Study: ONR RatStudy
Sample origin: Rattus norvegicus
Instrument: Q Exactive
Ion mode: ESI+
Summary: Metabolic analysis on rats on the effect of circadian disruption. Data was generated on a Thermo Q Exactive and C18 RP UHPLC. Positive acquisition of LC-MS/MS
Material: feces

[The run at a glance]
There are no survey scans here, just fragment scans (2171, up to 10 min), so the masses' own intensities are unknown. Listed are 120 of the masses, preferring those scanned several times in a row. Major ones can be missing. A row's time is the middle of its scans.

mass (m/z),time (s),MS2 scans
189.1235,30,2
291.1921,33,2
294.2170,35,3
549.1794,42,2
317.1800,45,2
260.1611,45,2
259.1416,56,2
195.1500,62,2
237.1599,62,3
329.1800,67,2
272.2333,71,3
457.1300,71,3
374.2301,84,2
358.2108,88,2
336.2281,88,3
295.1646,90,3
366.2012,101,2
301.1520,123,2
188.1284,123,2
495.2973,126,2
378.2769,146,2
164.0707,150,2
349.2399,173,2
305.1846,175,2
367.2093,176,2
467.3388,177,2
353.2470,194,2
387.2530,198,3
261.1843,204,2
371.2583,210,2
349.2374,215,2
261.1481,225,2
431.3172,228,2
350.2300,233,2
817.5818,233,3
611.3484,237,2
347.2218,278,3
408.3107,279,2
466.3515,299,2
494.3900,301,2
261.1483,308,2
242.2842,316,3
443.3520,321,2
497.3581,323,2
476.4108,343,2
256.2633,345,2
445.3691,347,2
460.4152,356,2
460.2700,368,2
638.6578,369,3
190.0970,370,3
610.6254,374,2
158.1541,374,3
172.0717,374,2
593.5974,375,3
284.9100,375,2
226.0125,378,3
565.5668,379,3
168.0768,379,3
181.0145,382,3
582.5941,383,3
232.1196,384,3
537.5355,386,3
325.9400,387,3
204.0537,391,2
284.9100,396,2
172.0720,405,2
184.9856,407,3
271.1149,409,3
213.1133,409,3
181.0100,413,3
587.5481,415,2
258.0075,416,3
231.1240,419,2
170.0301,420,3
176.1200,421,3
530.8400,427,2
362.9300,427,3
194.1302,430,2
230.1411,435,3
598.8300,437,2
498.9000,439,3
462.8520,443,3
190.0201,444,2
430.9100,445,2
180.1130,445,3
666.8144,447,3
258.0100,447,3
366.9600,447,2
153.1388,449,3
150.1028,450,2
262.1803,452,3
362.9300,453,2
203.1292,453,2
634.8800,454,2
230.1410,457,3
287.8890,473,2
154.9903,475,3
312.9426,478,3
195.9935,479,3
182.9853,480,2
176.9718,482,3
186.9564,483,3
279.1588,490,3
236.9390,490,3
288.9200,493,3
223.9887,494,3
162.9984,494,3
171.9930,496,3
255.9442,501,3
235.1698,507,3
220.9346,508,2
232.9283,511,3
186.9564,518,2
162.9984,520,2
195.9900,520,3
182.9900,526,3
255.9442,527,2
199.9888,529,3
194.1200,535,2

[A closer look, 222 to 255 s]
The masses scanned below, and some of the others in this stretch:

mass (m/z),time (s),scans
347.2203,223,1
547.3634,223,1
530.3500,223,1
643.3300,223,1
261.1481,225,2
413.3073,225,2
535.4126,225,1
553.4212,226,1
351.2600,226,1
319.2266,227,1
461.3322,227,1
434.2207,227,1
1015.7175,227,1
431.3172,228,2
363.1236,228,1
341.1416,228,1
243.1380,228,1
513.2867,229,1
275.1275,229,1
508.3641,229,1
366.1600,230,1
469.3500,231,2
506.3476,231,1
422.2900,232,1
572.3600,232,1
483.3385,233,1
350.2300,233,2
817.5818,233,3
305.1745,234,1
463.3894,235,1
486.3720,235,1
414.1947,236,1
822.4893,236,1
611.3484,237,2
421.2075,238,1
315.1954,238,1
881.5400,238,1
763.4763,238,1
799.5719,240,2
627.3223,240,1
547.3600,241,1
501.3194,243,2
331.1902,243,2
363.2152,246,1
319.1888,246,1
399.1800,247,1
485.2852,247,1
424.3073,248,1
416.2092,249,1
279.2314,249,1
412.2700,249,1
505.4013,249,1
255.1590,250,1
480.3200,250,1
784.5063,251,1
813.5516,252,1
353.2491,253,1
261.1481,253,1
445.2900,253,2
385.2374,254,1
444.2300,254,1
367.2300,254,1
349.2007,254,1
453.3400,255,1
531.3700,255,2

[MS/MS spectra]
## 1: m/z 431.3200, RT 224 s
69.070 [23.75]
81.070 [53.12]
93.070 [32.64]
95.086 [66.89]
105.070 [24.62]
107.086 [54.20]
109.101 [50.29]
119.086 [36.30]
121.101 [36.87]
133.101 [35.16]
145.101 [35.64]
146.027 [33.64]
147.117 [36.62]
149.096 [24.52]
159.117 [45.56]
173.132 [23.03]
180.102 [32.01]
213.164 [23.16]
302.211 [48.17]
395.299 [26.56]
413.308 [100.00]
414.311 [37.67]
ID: Mass differences fit H2O to 413.308, 2 H2O to 395.299. Low-mass fragments fit 173.132 C13H17+, 159.117 C12H15+, 147.117 C11H15+, 145.101 C11H13+, 133.101 C10H13+, 121.101 C9H13+, 119.086 C9H11+, 109.101 C8H13+, 107.086 C8H11+, 105.070 C8H9+, 95.086 C7H11+, 93.070 C7H9+, 81.070 C6H9+, 69.070 C5H9+. Formula: undetermined. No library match.

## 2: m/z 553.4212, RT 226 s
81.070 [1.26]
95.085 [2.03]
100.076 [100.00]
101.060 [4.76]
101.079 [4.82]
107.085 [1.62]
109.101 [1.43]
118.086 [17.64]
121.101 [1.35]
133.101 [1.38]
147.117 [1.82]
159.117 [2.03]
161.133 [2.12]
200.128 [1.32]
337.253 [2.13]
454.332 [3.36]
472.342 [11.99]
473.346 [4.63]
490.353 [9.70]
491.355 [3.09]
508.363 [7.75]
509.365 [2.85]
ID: Ion C31H57N2O6+, likely [M+NH4]+ of C31H53NO6; structure open.
Peaks:
508.363: C29H50NO6+
490.353: C29H48NO5+
472.342: C29H46NO4+
118.086: C5H12NO2+
101.060: C5H9O2+
100.076: C5H10NO+

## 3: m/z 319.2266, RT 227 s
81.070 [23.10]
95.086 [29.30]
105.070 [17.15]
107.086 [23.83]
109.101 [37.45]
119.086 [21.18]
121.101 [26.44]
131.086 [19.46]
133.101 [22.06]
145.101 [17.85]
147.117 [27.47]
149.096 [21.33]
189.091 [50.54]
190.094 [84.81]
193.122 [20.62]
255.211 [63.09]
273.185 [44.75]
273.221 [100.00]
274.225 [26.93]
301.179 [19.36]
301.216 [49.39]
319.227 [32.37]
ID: Ion C20H31O3+, likely [M+H]+ of C20H30O3; structure open.
Peaks:
319.227: C20H31O3+ (precursor)
301.216: C20H29O2+
273.221: C19H29O+
273.185: C18H25O2+
255.211: C19H27+
193.122: C12H17O2+
189.091: C12H13O2+
149.096: C10H13O+
147.117: C11H15+
145.101: C11H13+
133.101: C10H13+
131.086: C10H11+
121.101: C9H13+
119.086: C9H11+
109.101: C8H13+
107.086: C8H11+
105.070: C8H9+
95.086: C7H11+
81.070: C6H9+

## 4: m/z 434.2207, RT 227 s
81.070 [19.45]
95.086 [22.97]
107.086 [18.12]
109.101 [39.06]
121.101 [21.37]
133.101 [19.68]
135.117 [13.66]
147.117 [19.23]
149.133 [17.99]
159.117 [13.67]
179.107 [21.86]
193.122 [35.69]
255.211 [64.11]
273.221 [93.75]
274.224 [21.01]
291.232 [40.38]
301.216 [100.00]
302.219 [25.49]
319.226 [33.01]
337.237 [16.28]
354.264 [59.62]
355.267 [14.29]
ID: Best ion formula, uncertain: C20H36NO7S+.
Peaks:
354.264: C20H36NO4+
337.237: C20H33O4+
291.232: C19H31O2+
273.221: C19H29O+
255.211: C19H27+
193.122: C12H17O2+
179.107: C11H15O2+
159.117: C12H15+
149.133: C11H17+
147.117: C11H15+
135.117: C10H15+
133.101: C10H13+
121.101: C9H13+
109.101: C8H13+
107.086: C8H11+
95.086: C7H11+
81.070: C6H9+

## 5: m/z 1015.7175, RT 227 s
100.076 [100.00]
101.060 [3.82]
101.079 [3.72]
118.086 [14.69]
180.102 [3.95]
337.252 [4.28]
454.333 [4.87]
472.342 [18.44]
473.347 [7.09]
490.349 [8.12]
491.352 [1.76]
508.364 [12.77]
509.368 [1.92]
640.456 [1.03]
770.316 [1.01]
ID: Best ion formula, uncertain: C58H99N2O12+.
Peaks:
508.364: C29H50NO6+
490.349: C36H44N+
472.342: C29H46NO4+
454.333: C29H44NO3+
337.252: C24H33O+
118.086: C5H12NO2+
100.076: C5H10NO+

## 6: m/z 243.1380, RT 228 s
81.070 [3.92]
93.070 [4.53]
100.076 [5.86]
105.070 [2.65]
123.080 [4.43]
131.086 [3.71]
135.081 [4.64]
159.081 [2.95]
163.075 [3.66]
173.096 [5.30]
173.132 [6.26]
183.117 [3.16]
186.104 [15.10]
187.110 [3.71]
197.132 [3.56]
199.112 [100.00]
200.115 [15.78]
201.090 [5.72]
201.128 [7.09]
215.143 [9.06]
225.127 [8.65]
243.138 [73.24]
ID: Ion formula C16H19O2+; adduct and structure open.
Peaks:
243.138: C16H19O2+ (precursor)
225.127: C16H17O+
215.143: C15H19O+
201.128: C14H17O+
201.090: C13H13O2+
199.112: C14H15O+
186.104: C13H14O+•
173.132: C13H17+
173.096: C12H13O+
135.081: C9H11O+
123.080: C8H11O+
93.070: C7H9+

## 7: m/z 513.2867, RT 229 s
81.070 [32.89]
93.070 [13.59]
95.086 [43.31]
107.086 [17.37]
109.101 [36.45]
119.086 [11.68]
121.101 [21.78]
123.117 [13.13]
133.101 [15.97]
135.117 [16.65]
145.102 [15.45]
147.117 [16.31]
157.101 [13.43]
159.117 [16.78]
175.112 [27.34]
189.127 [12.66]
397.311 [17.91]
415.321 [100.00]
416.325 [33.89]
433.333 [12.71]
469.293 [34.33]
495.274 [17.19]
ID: Mass differences fit H2O to 495.274. Low-mass fragments fit 159.117 C12H15+, 157.101 C12H13+, 147.117 C11H15+, 145.102 C11H13+, 135.117 C10H15+, 133.101 C10H13+, 123.117 C9H15+, 121.101 C9H13+, 119.086 C9H11+, 109.101 C8H13+, 107.086 C8H11+, 95.086 C7H11+, 93.070 C7H9+, 81.070 C6H9+. Formula: undetermined. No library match. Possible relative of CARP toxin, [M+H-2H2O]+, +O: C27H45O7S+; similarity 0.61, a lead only.

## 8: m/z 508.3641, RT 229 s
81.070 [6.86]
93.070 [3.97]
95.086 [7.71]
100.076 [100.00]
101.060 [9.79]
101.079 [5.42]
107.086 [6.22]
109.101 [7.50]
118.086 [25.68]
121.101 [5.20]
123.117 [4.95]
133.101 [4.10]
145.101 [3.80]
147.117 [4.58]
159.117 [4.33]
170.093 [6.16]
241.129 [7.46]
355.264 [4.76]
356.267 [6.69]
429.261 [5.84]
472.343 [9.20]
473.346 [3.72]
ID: Tentatively Val-CA, CC(C)C(NC(=O)CCC(C)C1CCC2C3C(O)CC4CC(O)CCC4(C)C3CC(O)C12C)C(=O)O or a related isomer (C29H49NO6, [M+H]+).
Peaks:
472.343: C29H46NO4+
159.117: C12H15+
147.117: C11H15+
133.101: C10H13+
123.117: C9H15+
121.101: C9H13+
118.086: C5H12NO2+
109.101: C8H13+
107.086: C8H11+
101.060: C5H9O2+
100.076: C5H10NO+
95.086: C7H11+
81.070: C6H9+

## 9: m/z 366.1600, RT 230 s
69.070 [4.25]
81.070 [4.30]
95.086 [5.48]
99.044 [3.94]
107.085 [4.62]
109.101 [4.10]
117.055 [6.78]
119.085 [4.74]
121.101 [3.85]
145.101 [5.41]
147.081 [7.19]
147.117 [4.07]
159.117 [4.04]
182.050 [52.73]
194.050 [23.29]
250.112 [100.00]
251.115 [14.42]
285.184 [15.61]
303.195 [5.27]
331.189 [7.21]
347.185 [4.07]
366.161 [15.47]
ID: Ion C16H24N5O3S+, likely [M+H]+ of C16H23N5O3S; structure open. Class: Purine nucleosides.
Structure candidates for C16H23N5O3S [M+H]+, most likely first:
CSc1nc(NCC=C(C)C)c2ncn(C3CC(O)C(CO)O3)c2n1 (in silico): 19%
not listed: 81%
Peaks:
366.161: C16H24N5O3S+ (precursor)
250.112: C11H16N5S+
194.050: C7H8N5S+
182.050: C6H8N5S+
159.117: C12H15+
147.117: C11H15+
147.081: C10H11O+
145.101: C11H13+
119.085: C9H11+
117.055: C5H9O3+
109.101: C8H13+
107.085: C8H11+
95.086: C7H11+
81.070: C6H9+
69.070: C5H9+

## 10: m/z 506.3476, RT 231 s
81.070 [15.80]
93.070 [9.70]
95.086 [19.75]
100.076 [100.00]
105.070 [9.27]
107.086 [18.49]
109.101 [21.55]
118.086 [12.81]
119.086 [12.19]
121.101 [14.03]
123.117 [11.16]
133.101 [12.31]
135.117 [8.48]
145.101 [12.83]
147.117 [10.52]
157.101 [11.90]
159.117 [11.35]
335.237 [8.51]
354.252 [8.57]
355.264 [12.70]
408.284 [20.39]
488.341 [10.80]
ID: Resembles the [M+H]+ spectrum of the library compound (CC(CCC(=O)NCCCCC(=O)O)C1CCC2C3C(O)CC4CC(O)CCC4(C)C3CCC12C, m/z 492.3684); the precursor differs by +O -H2. Ion C29H48NO6+, neutral C29H47NO6. Treat the relationship as a lead only.
Peaks:
159.117: C12H15+
157.101: C12H13+
147.117: C11H15+
145.101: C11H13+
135.117: C10H15+
133.101: C10H13+
123.117: C9H15+
121.101: C9H13+
119.086: C9H11+
118.086: C5H12NO2+
109.101: C8H13+
107.086: C8H11+
105.070: C8H9+
100.076: C5H10NO+
95.086: C7H11+
93.070: C7H9+
81.070: C6H9+

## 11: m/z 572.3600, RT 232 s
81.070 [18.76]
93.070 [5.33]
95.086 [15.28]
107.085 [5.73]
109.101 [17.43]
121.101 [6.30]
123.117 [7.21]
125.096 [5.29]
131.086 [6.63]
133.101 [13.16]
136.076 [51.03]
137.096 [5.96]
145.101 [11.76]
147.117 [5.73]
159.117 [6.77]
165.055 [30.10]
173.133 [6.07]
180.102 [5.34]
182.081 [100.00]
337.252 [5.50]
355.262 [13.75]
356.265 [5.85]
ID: Ion C33H50NO7+, likely [M+H]+ of C33H49NO7; structure open. Class: Steroids and steroid derivatives.
Peaks:
355.262: C24H35O2+
337.252: C24H33O+
182.081: C9H12NO3+
180.102: C10H14NO2+
173.133: C13H17+
165.055: C9H9O3+
159.117: C12H15+
147.117: C11H15+
145.101: C11H13+
137.096: C9H13O+
136.076: C8H10NO+
133.101: C10H13+
131.086: C10H11+
125.096: C8H13O+
123.117: C9H15+
121.101: C9H13+
109.101: C8H13+
107.085: C8H11+
95.086: C7H11+
93.070: C7H9+
81.070: C6H9+

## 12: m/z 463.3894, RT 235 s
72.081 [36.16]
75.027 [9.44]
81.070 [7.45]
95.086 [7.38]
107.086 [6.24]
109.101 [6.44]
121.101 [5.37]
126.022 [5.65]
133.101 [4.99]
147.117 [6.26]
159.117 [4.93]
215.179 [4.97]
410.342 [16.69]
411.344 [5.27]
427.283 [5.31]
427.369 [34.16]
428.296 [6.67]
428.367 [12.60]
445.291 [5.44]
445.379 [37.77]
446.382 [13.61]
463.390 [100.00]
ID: Ion C28H51N2O3+, likely [M+H]+ of C28H50N2O3; structure open.
Peaks:
463.390: C28H51N2O3+ (precursor)
445.379: C28H49N2O2+
427.369: C28H47N2O+
410.342: C28H44NO+
215.179: C16H23+
159.117: C12H15+
147.117: C11H15+
133.101: C10H13+
121.101: C9H13+
109.101: C8H13+
107.086: C8H11+
95.086: C7H11+
81.070: C6H9+
72.081: C4H10N+

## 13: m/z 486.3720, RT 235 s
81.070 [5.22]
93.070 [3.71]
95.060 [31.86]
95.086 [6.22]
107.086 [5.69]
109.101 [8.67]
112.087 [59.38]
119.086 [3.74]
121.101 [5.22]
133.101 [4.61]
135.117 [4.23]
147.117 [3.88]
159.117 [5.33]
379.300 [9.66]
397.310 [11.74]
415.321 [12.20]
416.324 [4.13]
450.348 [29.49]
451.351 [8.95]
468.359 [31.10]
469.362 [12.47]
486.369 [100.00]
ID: Ion C29H48N3O3+, likely [M+H]+ of C29H47N3O3; structure open.
Structure candidates for C29H47N3O3 [M+H]+, most likely first:
CC(CCC(=O)NCCc1cnc[nH]1)C1CCC2C3CC(O)C4CC(O)CCC4(C)C3CCC12C (in silico): 10%
not listed: 90%
Peaks:
486.369: C29H48N3O3+ (precursor)
468.359: C29H46N3O2+
450.348: C29H44N3O+
415.321: C27H43O3+
397.310: C27H41O2+
379.300: C27H39O+
159.117: C12H15+
147.117: C11H15+
135.117: C10H15+
133.101: C10H13+
121.101: C9H13+
119.086: C9H11+
112.087: C5H10N3+
109.101: C8H13+
107.086: C8H11+
95.086: C7H11+
95.060: C5H7N2+
93.070: C7H9+
81.070: C6H9+

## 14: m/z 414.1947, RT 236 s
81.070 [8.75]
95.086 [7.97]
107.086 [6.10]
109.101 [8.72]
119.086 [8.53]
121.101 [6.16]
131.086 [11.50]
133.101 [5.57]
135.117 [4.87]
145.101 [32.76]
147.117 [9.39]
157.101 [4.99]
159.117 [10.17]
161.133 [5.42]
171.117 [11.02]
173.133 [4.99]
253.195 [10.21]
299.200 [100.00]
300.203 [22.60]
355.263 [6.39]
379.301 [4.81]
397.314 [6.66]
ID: Best ion formula, uncertain: C20H32NO6S+. This spectrum alone may not be enough to confirm it. Much of the strong signal is not assigned to this ion.

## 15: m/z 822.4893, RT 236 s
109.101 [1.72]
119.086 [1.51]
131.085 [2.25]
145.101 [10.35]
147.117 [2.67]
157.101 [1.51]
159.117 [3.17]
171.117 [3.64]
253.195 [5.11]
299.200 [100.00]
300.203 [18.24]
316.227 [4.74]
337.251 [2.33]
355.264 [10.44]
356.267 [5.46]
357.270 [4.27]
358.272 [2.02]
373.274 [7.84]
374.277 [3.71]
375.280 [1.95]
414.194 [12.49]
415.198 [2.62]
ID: Best ion formula, uncertain: C40H72NO16+. This ion alone may not settle the call.
Peaks:
373.274: C24H37O3+
355.264: C24H35O2+
316.227: C20H30NO2+
299.200: C20H27O2+
253.195: C19H25+
145.101: C11H13+

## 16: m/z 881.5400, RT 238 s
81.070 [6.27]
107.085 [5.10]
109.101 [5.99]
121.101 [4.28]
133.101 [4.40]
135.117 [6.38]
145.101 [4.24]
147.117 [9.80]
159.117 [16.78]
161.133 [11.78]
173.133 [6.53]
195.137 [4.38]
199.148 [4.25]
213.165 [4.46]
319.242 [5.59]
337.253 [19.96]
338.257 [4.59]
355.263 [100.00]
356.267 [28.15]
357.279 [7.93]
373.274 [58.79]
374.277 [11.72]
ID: Low-mass fragments fit 173.133 C13H17+, 161.133 C12H17+, 159.117 C12H15+, 147.117 C11H15+, 135.117 C10H15+, 109.101 C8H13+, 107.085 C8H11+, 81.070 C6H9+. Formula: undetermined. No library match.

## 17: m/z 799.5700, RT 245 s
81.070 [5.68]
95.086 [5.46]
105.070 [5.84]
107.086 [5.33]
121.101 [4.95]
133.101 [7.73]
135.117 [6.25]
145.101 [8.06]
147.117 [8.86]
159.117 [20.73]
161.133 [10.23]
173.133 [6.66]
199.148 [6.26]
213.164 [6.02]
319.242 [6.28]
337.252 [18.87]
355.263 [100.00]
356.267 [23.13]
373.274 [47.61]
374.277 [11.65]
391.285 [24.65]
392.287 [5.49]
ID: Ion formula C48H79O9+; adduct and structure open. This ion alone may not settle the call.
Peaks:
391.285: C24H39O4+
373.274: C24H37O3+
355.263: C24H35O2+
337.252: C24H33O+
319.242: C24H31+
213.164: C16H21+
199.148: C15H19+
173.133: C13H17+
161.133: C12H17+
159.117: C12H15+
147.117: C11H15+
145.101: C11H13+
135.117: C10H15+
133.101: C10H13+
121.101: C9H13+
107.086: C8H11+
105.070: C8H9+
95.086: C7H11+
81.070: C6H9+

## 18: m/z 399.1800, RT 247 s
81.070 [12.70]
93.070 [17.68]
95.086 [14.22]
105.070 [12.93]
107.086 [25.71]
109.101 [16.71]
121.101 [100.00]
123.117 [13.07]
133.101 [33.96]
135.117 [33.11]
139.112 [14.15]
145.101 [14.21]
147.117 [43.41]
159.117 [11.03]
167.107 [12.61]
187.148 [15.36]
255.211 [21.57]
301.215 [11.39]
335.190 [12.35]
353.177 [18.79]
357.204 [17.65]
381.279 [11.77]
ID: Best ion formula, uncertain: C21H28NaO6+. This ion alone may not settle the call.
Peaks:
187.148: C14H19+
167.107: C10H15O2+
159.117: C12H15+
147.117: C11H15+
145.101: C11H13+
139.112: C9H15O+
135.117: C10H15+
133.101: C10H13+
123.117: C9H15+
121.101: C9H13+
109.101: C8H13+
107.086: C8H11+
105.070: C8H9+
95.086: C7H11+
93.070: C7H9+
81.070: C6H9+

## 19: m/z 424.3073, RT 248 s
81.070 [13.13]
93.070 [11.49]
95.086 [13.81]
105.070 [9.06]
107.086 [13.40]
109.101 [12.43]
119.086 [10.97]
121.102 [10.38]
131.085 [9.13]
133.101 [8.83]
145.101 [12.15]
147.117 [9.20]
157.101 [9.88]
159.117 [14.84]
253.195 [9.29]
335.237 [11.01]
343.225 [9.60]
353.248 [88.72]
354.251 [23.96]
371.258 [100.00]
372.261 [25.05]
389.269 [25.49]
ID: Ion C24H42NO5+, likely [M+NH4]+ of C24H38O5; structure open. Class: Steroids and steroid derivatives.
Peaks:
389.269: C24H37O4+
371.258: C24H35O3+
353.248: C24H33O2+
343.225: C22H31O3+
335.237: C24H31O+
159.117: C12H15+
157.101: C12H13+
147.117: C11H15+
145.101: C11H13+
133.101: C10H13+
131.085: C10H11+
121.102: C9H13+
119.086: C9H11+
109.101: C8H13+
107.086: C8H11+
105.070: C8H9+
95.086: C7H11+
93.070: C7H9+
81.070: C6H9+

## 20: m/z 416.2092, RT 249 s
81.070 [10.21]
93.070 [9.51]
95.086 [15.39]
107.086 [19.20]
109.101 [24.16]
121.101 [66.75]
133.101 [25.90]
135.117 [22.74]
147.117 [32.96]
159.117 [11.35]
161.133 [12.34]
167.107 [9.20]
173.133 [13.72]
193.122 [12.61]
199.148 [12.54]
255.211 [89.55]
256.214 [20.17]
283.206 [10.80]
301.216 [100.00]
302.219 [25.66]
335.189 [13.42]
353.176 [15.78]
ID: Low-mass fragments fit 173.133 C13H17+, 161.133 C12H17+, 159.117 C12H15+, 147.117 C11H15+, 135.117 C10H15+, 133.101 C10H13+, 121.101 C9H13+, 109.101 C8H13+, 107.086 C8H11+, 95.086 C7H11+, 93.070 C7H9+, 81.070 C6H9+. Ranked ion formulas (unconfirmed): C23H30NO6+ 0.08. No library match.

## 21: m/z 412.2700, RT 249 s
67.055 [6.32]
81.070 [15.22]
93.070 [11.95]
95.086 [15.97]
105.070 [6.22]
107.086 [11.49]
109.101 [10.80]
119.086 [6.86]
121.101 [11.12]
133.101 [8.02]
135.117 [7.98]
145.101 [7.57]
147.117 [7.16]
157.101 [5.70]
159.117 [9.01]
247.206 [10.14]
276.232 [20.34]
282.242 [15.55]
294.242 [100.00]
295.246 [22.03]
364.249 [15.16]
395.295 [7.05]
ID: Ion formula C22H38NO6+; adduct and structure open.
Peaks:
364.249: C21H34NO4+
294.242: C18H32NO2+
282.242: C17H32NO2+
276.232: C18H30NO+
247.206: C17H27O+
159.117: C12H15+
157.101: C12H13+
147.117: C11H15+
145.101: C11H13+
135.117: C10H15+
133.101: C10H13+
121.101: C9H13+
119.086: C9H11+
109.101: C8H13+
107.086: C8H11+
105.070: C8H9+
95.086: C7H11+
93.070: C7H9+
81.070: C6H9+
67.055: C5H7+

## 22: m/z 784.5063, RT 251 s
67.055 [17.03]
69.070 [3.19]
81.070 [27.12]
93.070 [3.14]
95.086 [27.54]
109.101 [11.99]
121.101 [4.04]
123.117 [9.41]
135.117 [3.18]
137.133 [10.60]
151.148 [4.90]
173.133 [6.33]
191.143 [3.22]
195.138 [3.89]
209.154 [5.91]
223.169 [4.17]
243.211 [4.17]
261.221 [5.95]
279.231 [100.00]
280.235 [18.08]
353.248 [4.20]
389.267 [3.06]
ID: Low-mass fragments fit 173.133 C13H17+, 137.133 C10H17+, 123.117 C9H15+, 109.101 C8H13+, 95.086 C7H11+, 81.070 C6H9+, 67.055 C5H7+. Formula: undetermined. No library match.

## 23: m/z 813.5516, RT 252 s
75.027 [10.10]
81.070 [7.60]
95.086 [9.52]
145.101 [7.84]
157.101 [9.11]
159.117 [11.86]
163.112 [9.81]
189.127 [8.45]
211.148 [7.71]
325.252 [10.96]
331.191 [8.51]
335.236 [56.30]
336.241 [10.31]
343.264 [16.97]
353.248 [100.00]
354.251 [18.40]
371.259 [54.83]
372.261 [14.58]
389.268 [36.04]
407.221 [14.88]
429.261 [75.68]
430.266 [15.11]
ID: Appears at about the same time as scan 19, and together they fit one molecule, C24H38O5, as [M+NH4]+ there and [2M+H]+ here. That would make the ion C48H77O10+.
Peaks:
429.261: C26H37O5+
407.221: C26H31O4+
389.268: C24H37O4+
371.259: C24H35O3+
353.248: C24H33O2+
343.264: C23H35O2+
335.236: C24H31O+
331.191: C20H27O4+
325.252: C23H33O+
211.148: C16H19+
189.127: C13H17O+
163.112: C11H15O+
159.117: C12H15+
157.101: C12H13+
145.101: C11H13+
95.086: C7H11+
81.070: C6H9+

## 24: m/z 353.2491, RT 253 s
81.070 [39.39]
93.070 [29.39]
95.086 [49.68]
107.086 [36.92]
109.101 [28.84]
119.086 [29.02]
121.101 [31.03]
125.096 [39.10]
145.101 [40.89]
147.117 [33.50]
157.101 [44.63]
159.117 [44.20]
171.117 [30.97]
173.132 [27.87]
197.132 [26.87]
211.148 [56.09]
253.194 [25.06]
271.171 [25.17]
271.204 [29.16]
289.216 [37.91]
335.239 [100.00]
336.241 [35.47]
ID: Best ion formula, uncertain: C24H33O2+. May be an in-source fragment.
Peaks:
335.239: C24H31O+
289.216: C19H29O2+
271.171: C18H23O2+
253.194: C19H25+
211.148: C16H19+
197.132: C15H17+
173.132: C13H17+
171.117: C13H15+
159.117: C12H15+
157.101: C12H13+
147.117: C11H15+
145.101: C11H13+
125.096: C8H13O+
121.101: C9H13+
119.086: C9H11+
109.101: C8H13+
107.086: C8H11+
95.086: C7H11+
93.070: C7H9+
81.070: C6H9+

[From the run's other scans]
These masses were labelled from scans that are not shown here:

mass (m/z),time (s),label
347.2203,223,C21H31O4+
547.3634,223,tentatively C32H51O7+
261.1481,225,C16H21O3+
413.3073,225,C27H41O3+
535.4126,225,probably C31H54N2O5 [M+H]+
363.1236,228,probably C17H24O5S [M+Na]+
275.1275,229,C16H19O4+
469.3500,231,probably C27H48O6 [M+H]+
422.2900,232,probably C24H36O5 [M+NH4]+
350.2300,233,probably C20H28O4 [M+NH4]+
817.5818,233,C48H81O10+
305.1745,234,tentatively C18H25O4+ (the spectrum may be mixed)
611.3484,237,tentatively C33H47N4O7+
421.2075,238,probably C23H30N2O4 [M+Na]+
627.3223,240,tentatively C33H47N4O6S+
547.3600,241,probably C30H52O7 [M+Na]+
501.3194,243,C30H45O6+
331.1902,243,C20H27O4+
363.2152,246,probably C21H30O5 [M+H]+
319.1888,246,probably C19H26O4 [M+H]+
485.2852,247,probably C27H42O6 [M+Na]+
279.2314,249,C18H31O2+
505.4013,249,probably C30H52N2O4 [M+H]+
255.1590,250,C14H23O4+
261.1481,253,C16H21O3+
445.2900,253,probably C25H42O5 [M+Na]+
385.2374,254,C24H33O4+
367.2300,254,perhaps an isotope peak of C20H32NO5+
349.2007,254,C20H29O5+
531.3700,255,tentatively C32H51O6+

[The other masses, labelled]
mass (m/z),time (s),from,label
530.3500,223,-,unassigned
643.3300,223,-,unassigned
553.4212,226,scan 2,probably C31H53NO6 [M+NH4]+
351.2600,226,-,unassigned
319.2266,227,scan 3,probably C20H30O3 [M+H]+
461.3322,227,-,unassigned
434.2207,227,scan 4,tentatively C20H36NO7S+
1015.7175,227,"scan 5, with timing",probably [2M+H]+ of the molecule that gives 508.3641 (tentatively Val-CA or an isomer)
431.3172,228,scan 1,unassigned
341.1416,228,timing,probably [M+H]+ of the molecule that gives 363.1236 (C17H24O5S)
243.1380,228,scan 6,C16H19O2+
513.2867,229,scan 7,unassigned
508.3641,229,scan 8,"tentatively Val-CA or an isomer, C29H49NO6 [M+H]+"
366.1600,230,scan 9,probably C16H23N5O3S [M+H]+
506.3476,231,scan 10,probably C29H47NO6 [M+H]+
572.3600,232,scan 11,probably C33H49NO7 [M+H]+
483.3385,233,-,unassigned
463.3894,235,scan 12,probably C28H50N2O3 [M+H]+
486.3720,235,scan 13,probably C29H47N3O3 [M+H]+
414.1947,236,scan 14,tentatively C20H32NO6S+ (the spectrum may be mixed)
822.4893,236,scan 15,tentatively C40H72NO16+
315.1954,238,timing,probably [M+H-H2O]+ of the molecule that gives 350.2300 (C20H28O4)
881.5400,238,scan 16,unassigned
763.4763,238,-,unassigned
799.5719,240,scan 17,probably C48H79O9+
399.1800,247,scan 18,tentatively C21H28NaO6+
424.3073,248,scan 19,probably C24H38O5 [M+NH4]+
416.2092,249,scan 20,unassigned
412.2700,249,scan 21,C22H38NO6+
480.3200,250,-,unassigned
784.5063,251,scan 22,unassigned
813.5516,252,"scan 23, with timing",probably [2M+H]+ of the molecule that gives 424.3073 (C24H38O5)
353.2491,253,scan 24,tentatively C24H33O2+
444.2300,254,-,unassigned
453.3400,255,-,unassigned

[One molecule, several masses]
- At 228 s, 2 masses probably come from one molecule, C17H24O5S: 363.1236 [M+Na]+ and 341.1416 [M+H]+.
- At 229 s, 2 masses probably come from one molecule, tentatively Val-CA or an isomer (C29H49NO6): 508.3641 [M+H]+ and 1015.7175 [2M+H]+.
- At 233 s, 2 masses probably come from one molecule, C20H28O4: 350.2300 [M+NH4]+ and 315.1954 [M+H-H2O]+.
- At 248 s, 2 masses probably come from one molecule, C24H38O5: 424.3073 [M+NH4]+ and 813.5516 [2M+H]+.